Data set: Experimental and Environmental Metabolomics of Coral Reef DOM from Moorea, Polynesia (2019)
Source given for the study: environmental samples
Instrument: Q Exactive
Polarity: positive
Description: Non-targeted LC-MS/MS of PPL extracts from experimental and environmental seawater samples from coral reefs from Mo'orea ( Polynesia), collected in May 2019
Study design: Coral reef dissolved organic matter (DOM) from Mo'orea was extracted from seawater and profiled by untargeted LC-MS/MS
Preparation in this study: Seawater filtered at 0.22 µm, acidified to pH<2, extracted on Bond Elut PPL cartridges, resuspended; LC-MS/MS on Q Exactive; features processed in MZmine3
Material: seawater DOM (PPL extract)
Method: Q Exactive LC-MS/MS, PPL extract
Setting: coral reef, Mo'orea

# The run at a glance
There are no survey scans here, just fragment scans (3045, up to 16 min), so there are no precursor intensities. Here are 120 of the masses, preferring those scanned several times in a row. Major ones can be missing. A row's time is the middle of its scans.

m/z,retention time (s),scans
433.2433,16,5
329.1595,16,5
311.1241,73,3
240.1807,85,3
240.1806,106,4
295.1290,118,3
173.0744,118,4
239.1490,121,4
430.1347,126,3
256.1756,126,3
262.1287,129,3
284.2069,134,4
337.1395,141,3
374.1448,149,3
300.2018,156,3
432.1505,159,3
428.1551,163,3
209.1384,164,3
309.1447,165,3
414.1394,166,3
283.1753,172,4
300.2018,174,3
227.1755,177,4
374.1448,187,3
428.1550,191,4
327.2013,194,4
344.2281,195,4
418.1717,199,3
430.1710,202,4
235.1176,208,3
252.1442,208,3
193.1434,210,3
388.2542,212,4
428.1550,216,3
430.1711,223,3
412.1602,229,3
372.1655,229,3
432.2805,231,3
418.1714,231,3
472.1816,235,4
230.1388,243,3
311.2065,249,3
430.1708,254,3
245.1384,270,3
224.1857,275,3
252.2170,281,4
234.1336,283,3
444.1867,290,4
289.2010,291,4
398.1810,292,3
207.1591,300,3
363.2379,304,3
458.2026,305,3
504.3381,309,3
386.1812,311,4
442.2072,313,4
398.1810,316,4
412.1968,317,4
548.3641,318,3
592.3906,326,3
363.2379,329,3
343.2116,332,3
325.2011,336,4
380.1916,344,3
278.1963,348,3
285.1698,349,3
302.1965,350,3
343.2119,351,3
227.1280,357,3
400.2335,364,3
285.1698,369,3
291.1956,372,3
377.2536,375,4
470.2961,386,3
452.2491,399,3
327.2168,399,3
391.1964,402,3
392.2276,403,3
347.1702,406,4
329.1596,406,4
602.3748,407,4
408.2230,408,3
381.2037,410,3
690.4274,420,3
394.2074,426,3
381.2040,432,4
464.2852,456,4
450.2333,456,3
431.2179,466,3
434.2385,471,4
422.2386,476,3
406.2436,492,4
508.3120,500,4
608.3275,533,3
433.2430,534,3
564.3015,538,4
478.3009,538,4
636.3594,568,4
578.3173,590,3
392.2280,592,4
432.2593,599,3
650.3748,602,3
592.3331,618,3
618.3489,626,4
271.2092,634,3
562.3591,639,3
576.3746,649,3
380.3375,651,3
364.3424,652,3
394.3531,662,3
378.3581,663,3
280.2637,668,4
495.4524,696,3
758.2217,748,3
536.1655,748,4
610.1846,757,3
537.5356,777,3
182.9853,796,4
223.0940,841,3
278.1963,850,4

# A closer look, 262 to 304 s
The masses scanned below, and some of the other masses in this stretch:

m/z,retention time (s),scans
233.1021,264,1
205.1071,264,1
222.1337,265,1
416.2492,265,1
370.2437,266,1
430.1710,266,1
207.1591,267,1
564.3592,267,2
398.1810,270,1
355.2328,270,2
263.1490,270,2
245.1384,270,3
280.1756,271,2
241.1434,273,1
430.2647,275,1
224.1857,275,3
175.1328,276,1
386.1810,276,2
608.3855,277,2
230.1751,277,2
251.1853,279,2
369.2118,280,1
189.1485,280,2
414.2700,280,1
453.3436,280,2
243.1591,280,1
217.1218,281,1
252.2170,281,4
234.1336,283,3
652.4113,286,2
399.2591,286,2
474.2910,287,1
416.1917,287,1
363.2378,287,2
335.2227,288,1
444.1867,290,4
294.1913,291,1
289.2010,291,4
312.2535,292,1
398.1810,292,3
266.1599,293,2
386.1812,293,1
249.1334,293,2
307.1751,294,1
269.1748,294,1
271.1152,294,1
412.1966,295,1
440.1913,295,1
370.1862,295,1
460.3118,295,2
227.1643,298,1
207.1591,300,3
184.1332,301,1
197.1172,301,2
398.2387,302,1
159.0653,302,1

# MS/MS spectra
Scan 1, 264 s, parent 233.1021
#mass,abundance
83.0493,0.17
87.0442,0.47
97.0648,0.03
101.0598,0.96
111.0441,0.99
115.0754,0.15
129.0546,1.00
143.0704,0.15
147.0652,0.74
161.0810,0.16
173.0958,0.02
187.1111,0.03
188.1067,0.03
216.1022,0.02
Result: C10H17O6+; most likely C10H16O6 as [M+H]+. No structure assigned.
Peak assignments: m/z 161.0810 C7H13O4+ (loss of C3H4O2); m/z 143.0704 C7H11O3+ (loss of C3H6O3); m/z 115.0754 C6H11O2+ (loss of C4H6O4); m/z 111.0441 C6H7O2+ (loss of C4H10O4); m/z 101.0598 C5H9O2+ (loss of C5H8O4); m/z 87.0442 C4H7O2+ (loss of C6H10O4); m/z 83.0493 C5H7O+ (loss of C5H10O5)
Ranked candidates for C10H16O6 [M+H]+: 0.21 6-(3-carboxypropoxy)-6-oxohexanoic acid, O=C(O)CCCCC(=O)OCCCC(=O)O; 0.04 3-ethyl-2,2-dihydroxy-1,4-dioxecane-5,10-dione, CCC1OC(=O)CCCCC(=O)OC1(O)O; 0.03 2,2-dihydroxy-1,6-dioxacyclododecane-7,12-dione, O=C1CCCCC(=O)OC(O)(O)CCCO1; 0.72 something else

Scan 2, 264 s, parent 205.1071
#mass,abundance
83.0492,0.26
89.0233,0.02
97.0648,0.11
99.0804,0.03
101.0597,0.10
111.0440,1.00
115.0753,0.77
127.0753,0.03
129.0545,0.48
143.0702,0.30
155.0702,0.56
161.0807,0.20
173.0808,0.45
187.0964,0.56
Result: C9H17O5+; most likely C9H16O5 as [M+H]+. No structure assigned.
Peak assignments: m/z 187.0964 C9H15O4+ (loss of H2O); m/z 173.0808 C8H13O4+ (loss of CH4O); m/z 161.0807 C7H13O4+ (loss of C2H4O); m/z 155.0702 C8H11O3+; m/z 143.0702 C7H11O3+ (loss of C2H6O2); m/z 115.0753 C6H11O2+ (loss of C3H6O3); m/z 111.0440 C6H7O2+; m/z 101.0597 C5H9O2+ (loss of C4H8O3); m/z 97.0648 C6H9O+ (loss of C3H8O4); m/z 83.0492 C5H7O+ (loss of C4H10O4)
Ranked candidates for C9H16O5 [M+H]+: 0.07 COC(=O)CCCCC(=O)OCCO (in silico); 0.04 O=C(O)CCCCCC(=O)OCCO (in silico); 0.89 something else

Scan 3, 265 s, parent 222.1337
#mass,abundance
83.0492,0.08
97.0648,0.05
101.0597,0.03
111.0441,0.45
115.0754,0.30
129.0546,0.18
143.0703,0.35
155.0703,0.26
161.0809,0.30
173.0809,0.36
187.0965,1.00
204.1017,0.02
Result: Elutes with scan 2, and together they fit one molecule, C9H16O5, as [M+H]+ there and [M+NH4]+ here. So this ion is probably C9H20NO5+.
Peak assignments: m/z 187.0965 C9H15O4+ (loss of H2O + NH3); m/z 173.0809 C8H13O4+; m/z 161.0809 C7H13O4+ (loss of C2H7NO); m/z 155.0703 C8H11O3+; m/z 143.0703 C7H11O3+; m/z 115.0754 C6H11O2+ (loss of C3H9NO3); m/z 111.0441 C6H7O2+; m/z 97.0648 C6H9O+; m/z 83.0492 C5H7O+

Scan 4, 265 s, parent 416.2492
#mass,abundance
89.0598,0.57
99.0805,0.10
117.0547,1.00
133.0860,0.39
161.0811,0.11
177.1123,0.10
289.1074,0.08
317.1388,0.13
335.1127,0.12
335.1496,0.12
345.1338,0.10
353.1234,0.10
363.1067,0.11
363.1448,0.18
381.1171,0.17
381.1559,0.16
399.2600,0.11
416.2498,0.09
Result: Tentatively COC(=O)COCCOCCOCCOCCOCCOCCOCCO or a related isomer (C17H34O10, [M+NH4]+). Likely class: Carboxylic acids and derivatives.
Peak assignments: m/z 416.2498 C17H38NO10+ (precursor); m/z 177.1123 C8H17O4+; m/z 161.0811 C7H13O4+; m/z 133.0860 C6H13O3+; m/z 117.0547 C5H9O3+; m/z 99.0805 C6H11O+; m/z 89.0598 C4H9O2+
Ranked candidates for C17H34O10 [M+NH4]+: 0.38 COC(=O)COCCOCCOCCOCCOCCOCCOCCO; 0.62 something else

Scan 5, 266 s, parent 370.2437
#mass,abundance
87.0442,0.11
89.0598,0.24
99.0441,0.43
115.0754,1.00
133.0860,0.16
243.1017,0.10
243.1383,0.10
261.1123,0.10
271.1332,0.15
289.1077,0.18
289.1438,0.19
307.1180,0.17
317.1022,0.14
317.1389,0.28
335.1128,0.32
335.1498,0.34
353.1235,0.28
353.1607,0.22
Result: C16H36NO8+; most likely C16H32O8 as [M+NH4]+. No structure assigned. Much of the strong signal is not assigned to this ion.

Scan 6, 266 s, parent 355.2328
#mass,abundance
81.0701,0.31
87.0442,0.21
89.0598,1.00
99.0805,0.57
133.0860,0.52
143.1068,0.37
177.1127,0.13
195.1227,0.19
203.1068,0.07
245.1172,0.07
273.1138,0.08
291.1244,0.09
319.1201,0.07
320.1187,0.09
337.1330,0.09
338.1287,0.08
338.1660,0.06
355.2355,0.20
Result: C16H35O8+; most likely C16H34O8 as [M+H]+. No structure assigned.
Peak assignments: m/z 355.2355 C16H35O8+ (precursor); m/z 195.1227 C8H19O5+ (loss of C8H16O3); m/z 177.1127 C8H17O4+ (loss of C8H18O4); m/z 143.1068 C8H15O2+; m/z 133.0860 C6H13O3+; m/z 99.0805 C6H11O+; m/z 89.0598 C4H9O2+; m/z 87.0442 C4H7O2+; m/z 81.0701 C6H9+

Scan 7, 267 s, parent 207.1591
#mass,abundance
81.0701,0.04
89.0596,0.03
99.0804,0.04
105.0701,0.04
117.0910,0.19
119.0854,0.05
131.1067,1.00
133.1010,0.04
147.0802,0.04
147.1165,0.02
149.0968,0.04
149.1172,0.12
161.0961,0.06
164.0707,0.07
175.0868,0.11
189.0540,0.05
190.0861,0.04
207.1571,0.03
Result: C10H23O4+; most likely C10H22O4 as [M+H]+. No structure assigned. Likely class: Organooxygen compounds.
Peak assignments: m/z 207.1571 C10H23O4+ (precursor); m/z 149.1172 C7H17O3+ (loss of C3H6O); m/z 131.1067 C7H15O2+ (loss of C3H8O2); m/z 119.0854 C9H11+; m/z 117.0910 C6H13O2+ (loss of C4H10O2); m/z 105.0701 C8H9+; m/z 99.0804 C6H11O+; m/z 81.0701 C6H9+

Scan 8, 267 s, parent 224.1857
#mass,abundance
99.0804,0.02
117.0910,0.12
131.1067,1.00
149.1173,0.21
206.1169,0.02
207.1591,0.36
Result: C10H26NO4+; most likely C10H22O4 as [M+NH4]+. No structure assigned. Likely class: Organooxygen compounds.
Peak assignments: m/z 207.1591 C10H23O4+ (loss of NH3); m/z 149.1173 C7H17O3+ (loss of C3H9NO); m/z 131.1067 C7H15O2+; m/z 117.0910 C6H13O2+
Ranked candidates for C10H22O4 [M+NH4]+: 0.08 COCC(C)OCC(C)OCC(C)O; 0.07 3-[3-(3-methoxypropoxy)propoxy]propan-1-ol, COCCCOCCCOCCCO; 0.07 1-[1-(2-methoxypropoxy)propan-2-yloxy]propan-2-ol, COC(C)COCC(C)OCC(C)O; 0.03 1-[2-(2-methoxypropoxy)propoxy]propan-2-ol, COC(C)COC(C)COCC(C)O; 0.75 something else

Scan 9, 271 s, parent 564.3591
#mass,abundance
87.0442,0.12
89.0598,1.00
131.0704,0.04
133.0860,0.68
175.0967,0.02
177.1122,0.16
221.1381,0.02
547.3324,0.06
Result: Level 2: dodecaethylene glycol | C24H50O13 | [M+NH4]+ | OCCOCCOCCOCCOCCOCCOCCOCCOCCOCCOCCOCCO. Class: Organooxygen compounds.
Peak assignments: m/z 547.3324 C24H51O13+ (loss of NH3); m/z 221.1381 C10H21O5+ (*CCOCCOCCOCCOCCO); m/z 177.1122 C8H17O4+ (*CCOCCOCCOCCO); m/z 175.0967 C8H15O4+; m/z 133.0860 C6H13O3+ (*CCOCCOCCO); m/z 131.0704 C6H11O3+; m/z 89.0598 C4H9O2+ (*CCOCCO); m/z 87.0442 C4H7O2+

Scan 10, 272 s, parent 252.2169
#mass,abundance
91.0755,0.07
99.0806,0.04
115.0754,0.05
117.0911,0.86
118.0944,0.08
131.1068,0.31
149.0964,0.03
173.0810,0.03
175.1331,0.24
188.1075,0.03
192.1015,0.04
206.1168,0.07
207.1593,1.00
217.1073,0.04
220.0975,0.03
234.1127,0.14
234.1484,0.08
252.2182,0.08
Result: C12H30NO4+; most likely C12H26O4 as [M+NH4]+. No structure assigned. Likely class: Organooxygen compounds.
Peak assignments: m/z 252.2182 C12H30NO4+ (precursor); m/z 207.1593 C10H23O4+ (loss of C2H7N); m/z 175.1331 C9H19O3+; m/z 131.1068 C7H15O2+; m/z 117.0911 C6H13O2+; m/z 115.0754 C6H11O2+; m/z 91.0755 C4H11O2+ (loss of C8H19NO2)

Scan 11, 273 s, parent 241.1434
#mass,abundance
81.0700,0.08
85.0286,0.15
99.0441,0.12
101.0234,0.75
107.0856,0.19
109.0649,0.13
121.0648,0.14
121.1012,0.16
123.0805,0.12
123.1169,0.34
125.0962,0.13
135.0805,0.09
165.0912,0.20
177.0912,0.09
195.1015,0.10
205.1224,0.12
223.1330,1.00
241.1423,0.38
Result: C13H21O4+; most likely C13H20O4 as [M+H]+. No structure assigned.
Peak assignments: m/z 241.1423 C13H21O4+ (precursor); m/z 223.1330 C13H19O3+ (loss of H2O); m/z 205.1224 C13H17O2+ (loss of 2 H2O); m/z 195.1015 C11H15O3+ (loss of C2H6O); m/z 177.0912 C11H13O2+; m/z 165.0912 C10H13O2+ (loss of C3H8O2); m/z 135.0805 C9H11O+ (loss of C4H10O3); m/z 125.0962 C8H13O+ (loss of C5H8O3); m/z 123.1169 C9H15+ (loss of C4H6O4); m/z 123.0805 C8H11O+ (loss of C5H10O3); m/z 121.1012 C9H13+ (loss of C4H8O4); m/z 121.0648 C8H9O+ (loss of C5H12O3); m/z 109.0649 C7H9O+ (loss of C6H12O3); m/z 107.0856 C8H11+ (loss of C5H10O4); m/z 101.0234 C4H5O3+ (loss of C9H16O); m/z 99.0441 C5H7O2+ (loss of C8H14O2); m/z 85.0286 C4H5O2+ (loss of C9H16O2); m/z 81.0700 C6H9+ (loss of C7H12O4)

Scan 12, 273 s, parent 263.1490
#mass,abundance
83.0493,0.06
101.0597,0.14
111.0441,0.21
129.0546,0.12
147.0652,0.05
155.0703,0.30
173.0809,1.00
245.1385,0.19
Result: C12H23O6+; most likely C12H22O6 as [M+H]+. No structure assigned. Likely class: Fatty Acyls.
Peak assignments: m/z 245.1385 C12H21O5+ (loss of H2O); m/z 173.0809 C8H13O4+ (loss of C4H10O2); m/z 111.0441 C6H7O2+; m/z 101.0597 C5H9O2+ (loss of C7H14O4); m/z 83.0493 C5H7O+ (loss of C7H16O5)

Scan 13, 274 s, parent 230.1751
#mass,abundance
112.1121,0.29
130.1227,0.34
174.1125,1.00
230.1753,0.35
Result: Likely Icaridin, CCC(C)OC(=O)N1CCCCC1CCO (C12H23NO3, [M+H]+). Likely class: Piperidines.
Peak assignments: m/z 230.1753 C12H24NO3+ (precursor); m/z 174.1125 C8H16NO3+ (*OC(=O)N1CCCCC1CCO); m/z 130.1227 C7H16NO+ (*N1CCCCC1CCO); m/z 112.1121 C7H14N+ (loss of C5H10O3)
Ranked candidates for C12H23NO3 [M+H]+: 0.81 Icaridin, CCC(C)OC(=O)N1CCCCC1CCO; 0.19 something else

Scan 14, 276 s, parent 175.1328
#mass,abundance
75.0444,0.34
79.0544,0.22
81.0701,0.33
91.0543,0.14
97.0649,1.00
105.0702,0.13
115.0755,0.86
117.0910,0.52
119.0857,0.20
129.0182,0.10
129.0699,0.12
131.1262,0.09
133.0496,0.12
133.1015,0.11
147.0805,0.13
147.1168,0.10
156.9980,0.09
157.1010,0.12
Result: C9H19O3+; most likely C9H18O3 as [M+H]+. No structure assigned.
Peak assignments: m/z 117.0910 C6H13O2+ (loss of C3H6O); m/z 115.0755 C6H11O2+ (loss of C3H8O); m/z 105.0702 C8H9+; m/z 97.0649 C6H9O+; m/z 91.0543 C7H7+; m/z 81.0701 C6H9+; m/z 79.0544 C6H7+; m/z 75.0444 C3H7O2+ (loss of C6H12O)

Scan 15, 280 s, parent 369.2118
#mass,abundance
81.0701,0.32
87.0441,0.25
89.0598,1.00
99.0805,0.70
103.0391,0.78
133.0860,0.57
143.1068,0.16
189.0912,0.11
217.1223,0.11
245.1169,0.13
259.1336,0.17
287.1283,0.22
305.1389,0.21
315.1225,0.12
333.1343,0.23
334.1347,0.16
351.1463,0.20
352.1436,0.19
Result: C16H33O9+; most likely C16H32O9 as [M+H]+. No structure assigned.
Peak assignments: m/z 189.0912 C12H13O2+; m/z 143.1068 C8H15O2+; m/z 133.0860 C6H13O3+; m/z 103.0391 C4H7O3+; m/z 99.0805 C6H11O+; m/z 89.0598 C4H9O2+; m/z 87.0441 C4H7O2+; m/z 81.0701 C6H9+

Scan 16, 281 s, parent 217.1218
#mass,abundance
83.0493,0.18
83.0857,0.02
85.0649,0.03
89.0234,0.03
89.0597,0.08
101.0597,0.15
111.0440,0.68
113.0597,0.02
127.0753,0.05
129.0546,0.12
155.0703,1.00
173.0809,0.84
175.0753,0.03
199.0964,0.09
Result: Tentative composition C14H17O2+. This scan alone may not settle the call. Much of the strong signal is not assigned to this ion.

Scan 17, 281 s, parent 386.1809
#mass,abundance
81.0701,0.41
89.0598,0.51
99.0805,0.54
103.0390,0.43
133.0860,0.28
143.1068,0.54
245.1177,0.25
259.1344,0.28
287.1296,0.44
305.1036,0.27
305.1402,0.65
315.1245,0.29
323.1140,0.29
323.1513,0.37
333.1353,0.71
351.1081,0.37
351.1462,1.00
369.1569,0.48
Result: Ion formula C18H28NO8+; adduct and structure open. This scan alone may not settle the call.

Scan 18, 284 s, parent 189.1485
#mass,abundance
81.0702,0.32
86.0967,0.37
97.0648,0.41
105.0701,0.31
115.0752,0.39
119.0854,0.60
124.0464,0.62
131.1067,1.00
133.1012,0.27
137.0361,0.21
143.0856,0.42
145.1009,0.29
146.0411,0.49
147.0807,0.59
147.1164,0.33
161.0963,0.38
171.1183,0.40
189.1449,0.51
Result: By mass alone: 131.1067 C7H15O2+, 115.0752 C6H11O2+.

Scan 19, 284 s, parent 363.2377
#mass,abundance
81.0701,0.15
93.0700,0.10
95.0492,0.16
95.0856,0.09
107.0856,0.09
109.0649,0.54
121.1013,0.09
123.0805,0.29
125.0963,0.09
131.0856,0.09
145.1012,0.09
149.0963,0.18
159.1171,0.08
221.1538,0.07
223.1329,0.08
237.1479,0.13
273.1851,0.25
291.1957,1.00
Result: C18H35O7+; most likely C18H34O7 as [M+H]+. No structure assigned.
Peak assignments: m/z 291.1957 C18H27O3+; m/z 273.1851 C18H25O2+; m/z 159.1171 C12H15+; m/z 149.0963 C10H13O+; m/z 145.1012 C11H13+; m/z 131.0856 C10H11+; m/z 125.0963 C8H13O+; m/z 123.0805 C8H11O+; m/z 121.1013 C9H13+; m/z 109.0649 C7H9O+; m/z 107.0856 C8H11+; m/z 95.0856 C7H11+; m/z 95.0492 C6H7O+; m/z 93.0700 C7H9+; m/z 81.0701 C6H9+

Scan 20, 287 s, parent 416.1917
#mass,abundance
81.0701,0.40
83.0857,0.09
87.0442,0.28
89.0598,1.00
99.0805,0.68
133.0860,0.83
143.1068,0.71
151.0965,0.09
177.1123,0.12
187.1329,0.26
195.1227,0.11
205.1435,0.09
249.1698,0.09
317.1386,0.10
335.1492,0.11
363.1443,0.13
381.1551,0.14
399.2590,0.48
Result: C19H30NO9+; most likely C19H26O9 as [M+NH4]+. No structure assigned.
Peak assignments: m/z 381.1551 C19H25O8+ (loss of H2O + NH3); m/z 363.1443 C19H23O7+ (loss of 2 H2O + NH3); m/z 335.1492 C18H23O6+; m/z 317.1386 C18H21O5+; m/z 249.1698 C12H25O5+ (loss of C7H5NO4); m/z 205.1435 C10H21O4+; m/z 195.1227 C8H19O5+; m/z 187.1329 C10H19O3+; m/z 177.1123 C8H17O4+; m/z 151.0965 C6H15O4+; m/z 143.1068 C8H15O2+; m/z 133.0860 C6H13O3+; m/z 99.0805 C6H11O+; m/z 89.0598 C4H9O2+; m/z 87.0442 C4H7O2+; m/z 83.0857 C6H11+; m/z 81.0701 C6H9+

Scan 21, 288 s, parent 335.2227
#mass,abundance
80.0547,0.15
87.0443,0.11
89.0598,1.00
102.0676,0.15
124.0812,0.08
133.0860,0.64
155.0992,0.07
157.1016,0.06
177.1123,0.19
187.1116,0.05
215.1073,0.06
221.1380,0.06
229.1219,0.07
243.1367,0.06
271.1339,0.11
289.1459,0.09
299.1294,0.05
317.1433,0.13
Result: C20H31O4+; most likely C20H30O4 as [M+H]+. No structure assigned.
Peak assignments: m/z 187.1116 C13H15O+ (loss of C7H16O3); m/z 157.1016 C12H13+ (loss of C8H18O4); m/z 87.0443 C4H7O2+
Ranked candidates for C20H30O4 [M+H]+: 0.10 Prostaglandin J2, CCCCCC(O)C=CC1C(=O)C=CC1CC=CCCCC(=O)O; 0.90 something else

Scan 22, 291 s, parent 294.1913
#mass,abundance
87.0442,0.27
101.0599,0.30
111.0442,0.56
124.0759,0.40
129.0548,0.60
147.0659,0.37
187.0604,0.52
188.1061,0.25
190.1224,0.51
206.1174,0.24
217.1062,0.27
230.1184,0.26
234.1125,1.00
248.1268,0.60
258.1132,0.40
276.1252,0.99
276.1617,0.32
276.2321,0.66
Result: Tentative composition C13H28NO6+. This scan alone may not settle the call.

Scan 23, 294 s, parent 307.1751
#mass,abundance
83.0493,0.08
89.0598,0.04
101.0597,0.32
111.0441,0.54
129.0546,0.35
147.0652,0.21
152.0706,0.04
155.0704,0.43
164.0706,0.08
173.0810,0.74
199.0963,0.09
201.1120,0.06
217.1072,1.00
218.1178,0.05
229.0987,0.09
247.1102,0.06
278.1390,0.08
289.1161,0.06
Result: C14H27O7+; most likely C14H26O7 as [M+H]+. No structure assigned. Likely class: Fatty Acyls.
Peak assignments: m/z 217.1072 C10H17O5+ (loss of C4H10O2); m/z 201.1120 C10H17O4+ (loss of C4H10O3); m/z 173.0810 C8H13O4+ (loss of C6H14O3); m/z 155.0704 C8H11O3+; m/z 111.0441 C6H7O2+; m/z 101.0597 C5H9O2+; m/z 89.0598 C4H9O2+; m/z 83.0493 C5H7O+

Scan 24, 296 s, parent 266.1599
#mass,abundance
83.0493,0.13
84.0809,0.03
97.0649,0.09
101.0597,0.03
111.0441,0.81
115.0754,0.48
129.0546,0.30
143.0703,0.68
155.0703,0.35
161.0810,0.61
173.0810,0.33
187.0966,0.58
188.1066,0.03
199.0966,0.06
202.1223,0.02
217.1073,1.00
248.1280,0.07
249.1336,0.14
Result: C11H24NO6+; most likely C11H20O6 as [M+NH4]+. No structure assigned.
Peak assignments: m/z 249.1336 C11H21O6+ (loss of NH3); m/z 217.1073 C10H17O5+; m/z 199.0966 C10H15O4+; m/z 187.0966 C9H15O4+; m/z 173.0810 C8H13O4+; m/z 161.0810 C7H13O4+ (loss of C4H11NO2); m/z 155.0703 C8H11O3+; m/z 143.0703 C7H11O3+; m/z 115.0754 C6H11O2+ (loss of C5H13NO4); m/z 111.0441 C6H7O2+; m/z 97.0649 C6H9O+; m/z 83.0493 C5H7O+
Ranked candidates for C11H20O6 [M+NH4]+: 0.15 6-O-[2-(2-hydroxyethoxy)ethyl] 1-O-methyl hexanedioate, COC(=O)CCCCC(=O)OCCOCCO (in silico); 0.03 O=C(O)CCCCCC(=O)OCCOCCO (in silico); 0.82 something else

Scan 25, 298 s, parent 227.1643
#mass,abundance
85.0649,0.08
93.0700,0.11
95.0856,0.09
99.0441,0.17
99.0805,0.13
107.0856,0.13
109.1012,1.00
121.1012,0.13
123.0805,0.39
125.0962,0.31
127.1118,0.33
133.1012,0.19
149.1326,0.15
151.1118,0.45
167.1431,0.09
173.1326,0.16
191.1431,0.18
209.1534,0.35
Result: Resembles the [M+H]+ spectrum of 7-methylidene-10-oxo-4-propan-2-ylundec-5-enoic acid (C=C(C=CC(CCC(=O)O)C(C)C)CCC(C)=O, m/z 253.1798); the precursor differs by -C2H2. That gives C13H22O3 ([M+H]+). Treat the relationship as a lead only.
Peak assignments: m/z 209.1534 C13H21O2+ (loss of H2O); m/z 191.1431 C13H19O+ (loss of 2 H2O); m/z 173.1326 C13H17+ (loss of 3 H2O); m/z 167.1431 C11H19O+ (loss of C2H4O2); m/z 151.1118 C10H15O+ (loss of C3H8O2); m/z 149.1326 C11H17+ (loss of C2H6O3); m/z 133.1012 C10H13+; m/z 127.1118 C8H15O+ (loss of C5H8O2); m/z 123.0805 C8H11O+ (loss of C5H12O2); m/z 121.1012 C9H13+ (loss of C4H10O3); m/z 109.1012 C8H13+ (loss of C5H10O3); m/z 107.0856 C8H11+ (loss of C5H12O3); m/z 99.0441 C5H7O2+ (loss of C8H16O); m/z 95.0856 C7H11+ (loss of C6H12O3); m/z 93.0700 C7H9+ (loss of C6H14O3); m/z 85.0649 C5H9O+ (loss of C8H14O2)

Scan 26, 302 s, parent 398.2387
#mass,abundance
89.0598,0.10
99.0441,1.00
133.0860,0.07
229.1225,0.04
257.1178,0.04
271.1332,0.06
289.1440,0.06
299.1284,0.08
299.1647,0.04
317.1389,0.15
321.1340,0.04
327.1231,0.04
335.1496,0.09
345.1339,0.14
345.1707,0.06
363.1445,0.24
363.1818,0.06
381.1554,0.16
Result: C17H36NO9+; most likely C17H32O9 as [M+NH4]+. No structure assigned.
Peak assignments: m/z 133.0860 C6H13O3+; m/z 99.0441 C5H7O2+; m/z 89.0598 C4H9O2+
Ranked candidates for C17H32O9 [M+NH4]+: 0.44 C=CC(=O)OCCOCCOCCOCCOCCOCCOCCO; 0.56 something else

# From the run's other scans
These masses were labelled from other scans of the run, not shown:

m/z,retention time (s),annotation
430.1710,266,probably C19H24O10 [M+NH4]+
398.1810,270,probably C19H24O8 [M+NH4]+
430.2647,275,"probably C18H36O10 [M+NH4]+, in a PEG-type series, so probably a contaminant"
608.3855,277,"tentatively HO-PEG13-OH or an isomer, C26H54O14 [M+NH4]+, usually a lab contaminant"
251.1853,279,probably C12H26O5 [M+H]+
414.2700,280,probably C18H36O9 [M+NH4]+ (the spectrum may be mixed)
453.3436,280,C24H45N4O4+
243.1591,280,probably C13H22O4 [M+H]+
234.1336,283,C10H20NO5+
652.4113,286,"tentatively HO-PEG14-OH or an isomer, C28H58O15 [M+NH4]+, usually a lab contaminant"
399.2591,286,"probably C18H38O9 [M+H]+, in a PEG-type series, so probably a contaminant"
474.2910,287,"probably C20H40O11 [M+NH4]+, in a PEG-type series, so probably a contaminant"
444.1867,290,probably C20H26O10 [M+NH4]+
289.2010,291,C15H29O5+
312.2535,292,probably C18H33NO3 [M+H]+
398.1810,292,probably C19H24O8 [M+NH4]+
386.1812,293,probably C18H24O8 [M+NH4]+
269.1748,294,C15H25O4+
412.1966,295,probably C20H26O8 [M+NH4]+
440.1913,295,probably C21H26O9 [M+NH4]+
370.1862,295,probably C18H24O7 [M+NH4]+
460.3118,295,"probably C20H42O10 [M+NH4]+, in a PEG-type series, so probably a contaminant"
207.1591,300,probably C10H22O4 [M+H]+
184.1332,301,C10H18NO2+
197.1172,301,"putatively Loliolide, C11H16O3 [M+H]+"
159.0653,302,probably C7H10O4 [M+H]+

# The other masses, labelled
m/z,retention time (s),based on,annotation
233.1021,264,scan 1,probably C10H16O6 [M+H]+
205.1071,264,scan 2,probably C9H16O5 [M+H]+
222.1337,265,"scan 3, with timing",probably [M+NH4]+ of the molecule that gives 205.1071 (C9H16O5)
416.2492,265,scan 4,"tentatively COC(=O)COCCOCCOCCOCCOCCOCCOCCO or an isomer, C17H34O10 [M+NH4]+, usually a lab contaminant"
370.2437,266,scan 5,probably C16H32O8 [M+NH4]+ (the spectrum may be mixed)
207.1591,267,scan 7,probably C10H22O4 [M+H]+
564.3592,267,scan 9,"putatively dodecaethylene glycol, C24H50O13 [M+NH4]+, usually a lab contaminant"
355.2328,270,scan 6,"probably C16H34O8 [M+H]+, in a PEG-type series, so probably a contaminant"
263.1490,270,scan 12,probably C12H22O6 [M+H]+
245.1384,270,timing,probably [M+H-H2O]+ of the molecule that gives 263.1490 (C12H22O6)
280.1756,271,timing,probably [M+NH4]+ of the molecule that gives 263.1490 (C12H22O6)
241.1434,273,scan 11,probably C13H20O4 [M+H]+
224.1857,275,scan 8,probably C10H22O4 [M+NH4]+
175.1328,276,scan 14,probably C9H18O3 [M+H]+
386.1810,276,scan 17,probably C18H28NO8+
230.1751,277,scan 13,"likely Icaridin, C12H23NO3 [M+H]+"
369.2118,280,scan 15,probably C16H32O9 [M+H]+
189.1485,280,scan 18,unlabelled
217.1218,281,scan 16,tentatively C14H17O2+ (the spectrum may be mixed)
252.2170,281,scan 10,probably C12H26O4 [M+NH4]+
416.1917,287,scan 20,probably C19H26O9 [M+NH4]+
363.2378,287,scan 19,probably C18H34O7 [M+H]+
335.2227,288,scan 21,probably C20H30O4 [M+H]+
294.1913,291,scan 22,tentatively C13H28NO6+
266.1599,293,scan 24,probably C11H20O6 [M+NH4]+
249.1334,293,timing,probably [M+H]+ of the molecule that gives 266.1599 (C11H20O6)
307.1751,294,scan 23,probably C14H26O7 [M+H]+
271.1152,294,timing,probably [M+Na]+ of the molecule that gives 266.1599 (C11H20O6)
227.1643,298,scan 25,probably C13H22O3 [M+H]+
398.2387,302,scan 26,probably C17H32O9 [M+NH4]+

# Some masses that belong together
- At 264 s, 2 masses probably come from one molecule, C9H16O5: 205.1071 [M+H]+ and 222.1337 [M+NH4]+.
- At 270 s, 3 masses probably come from one molecule, C12H22O6: 263.1490 [M+H]+, 280.1756 [M+NH4]+ and 245.1384 [M+H-H2O]+.
- At 293 s, 3 masses probably come from one molecule, C11H20O6: 266.1599 [M+NH4]+, 249.1334 [M+H]+ and 271.1152 [M+Na]+.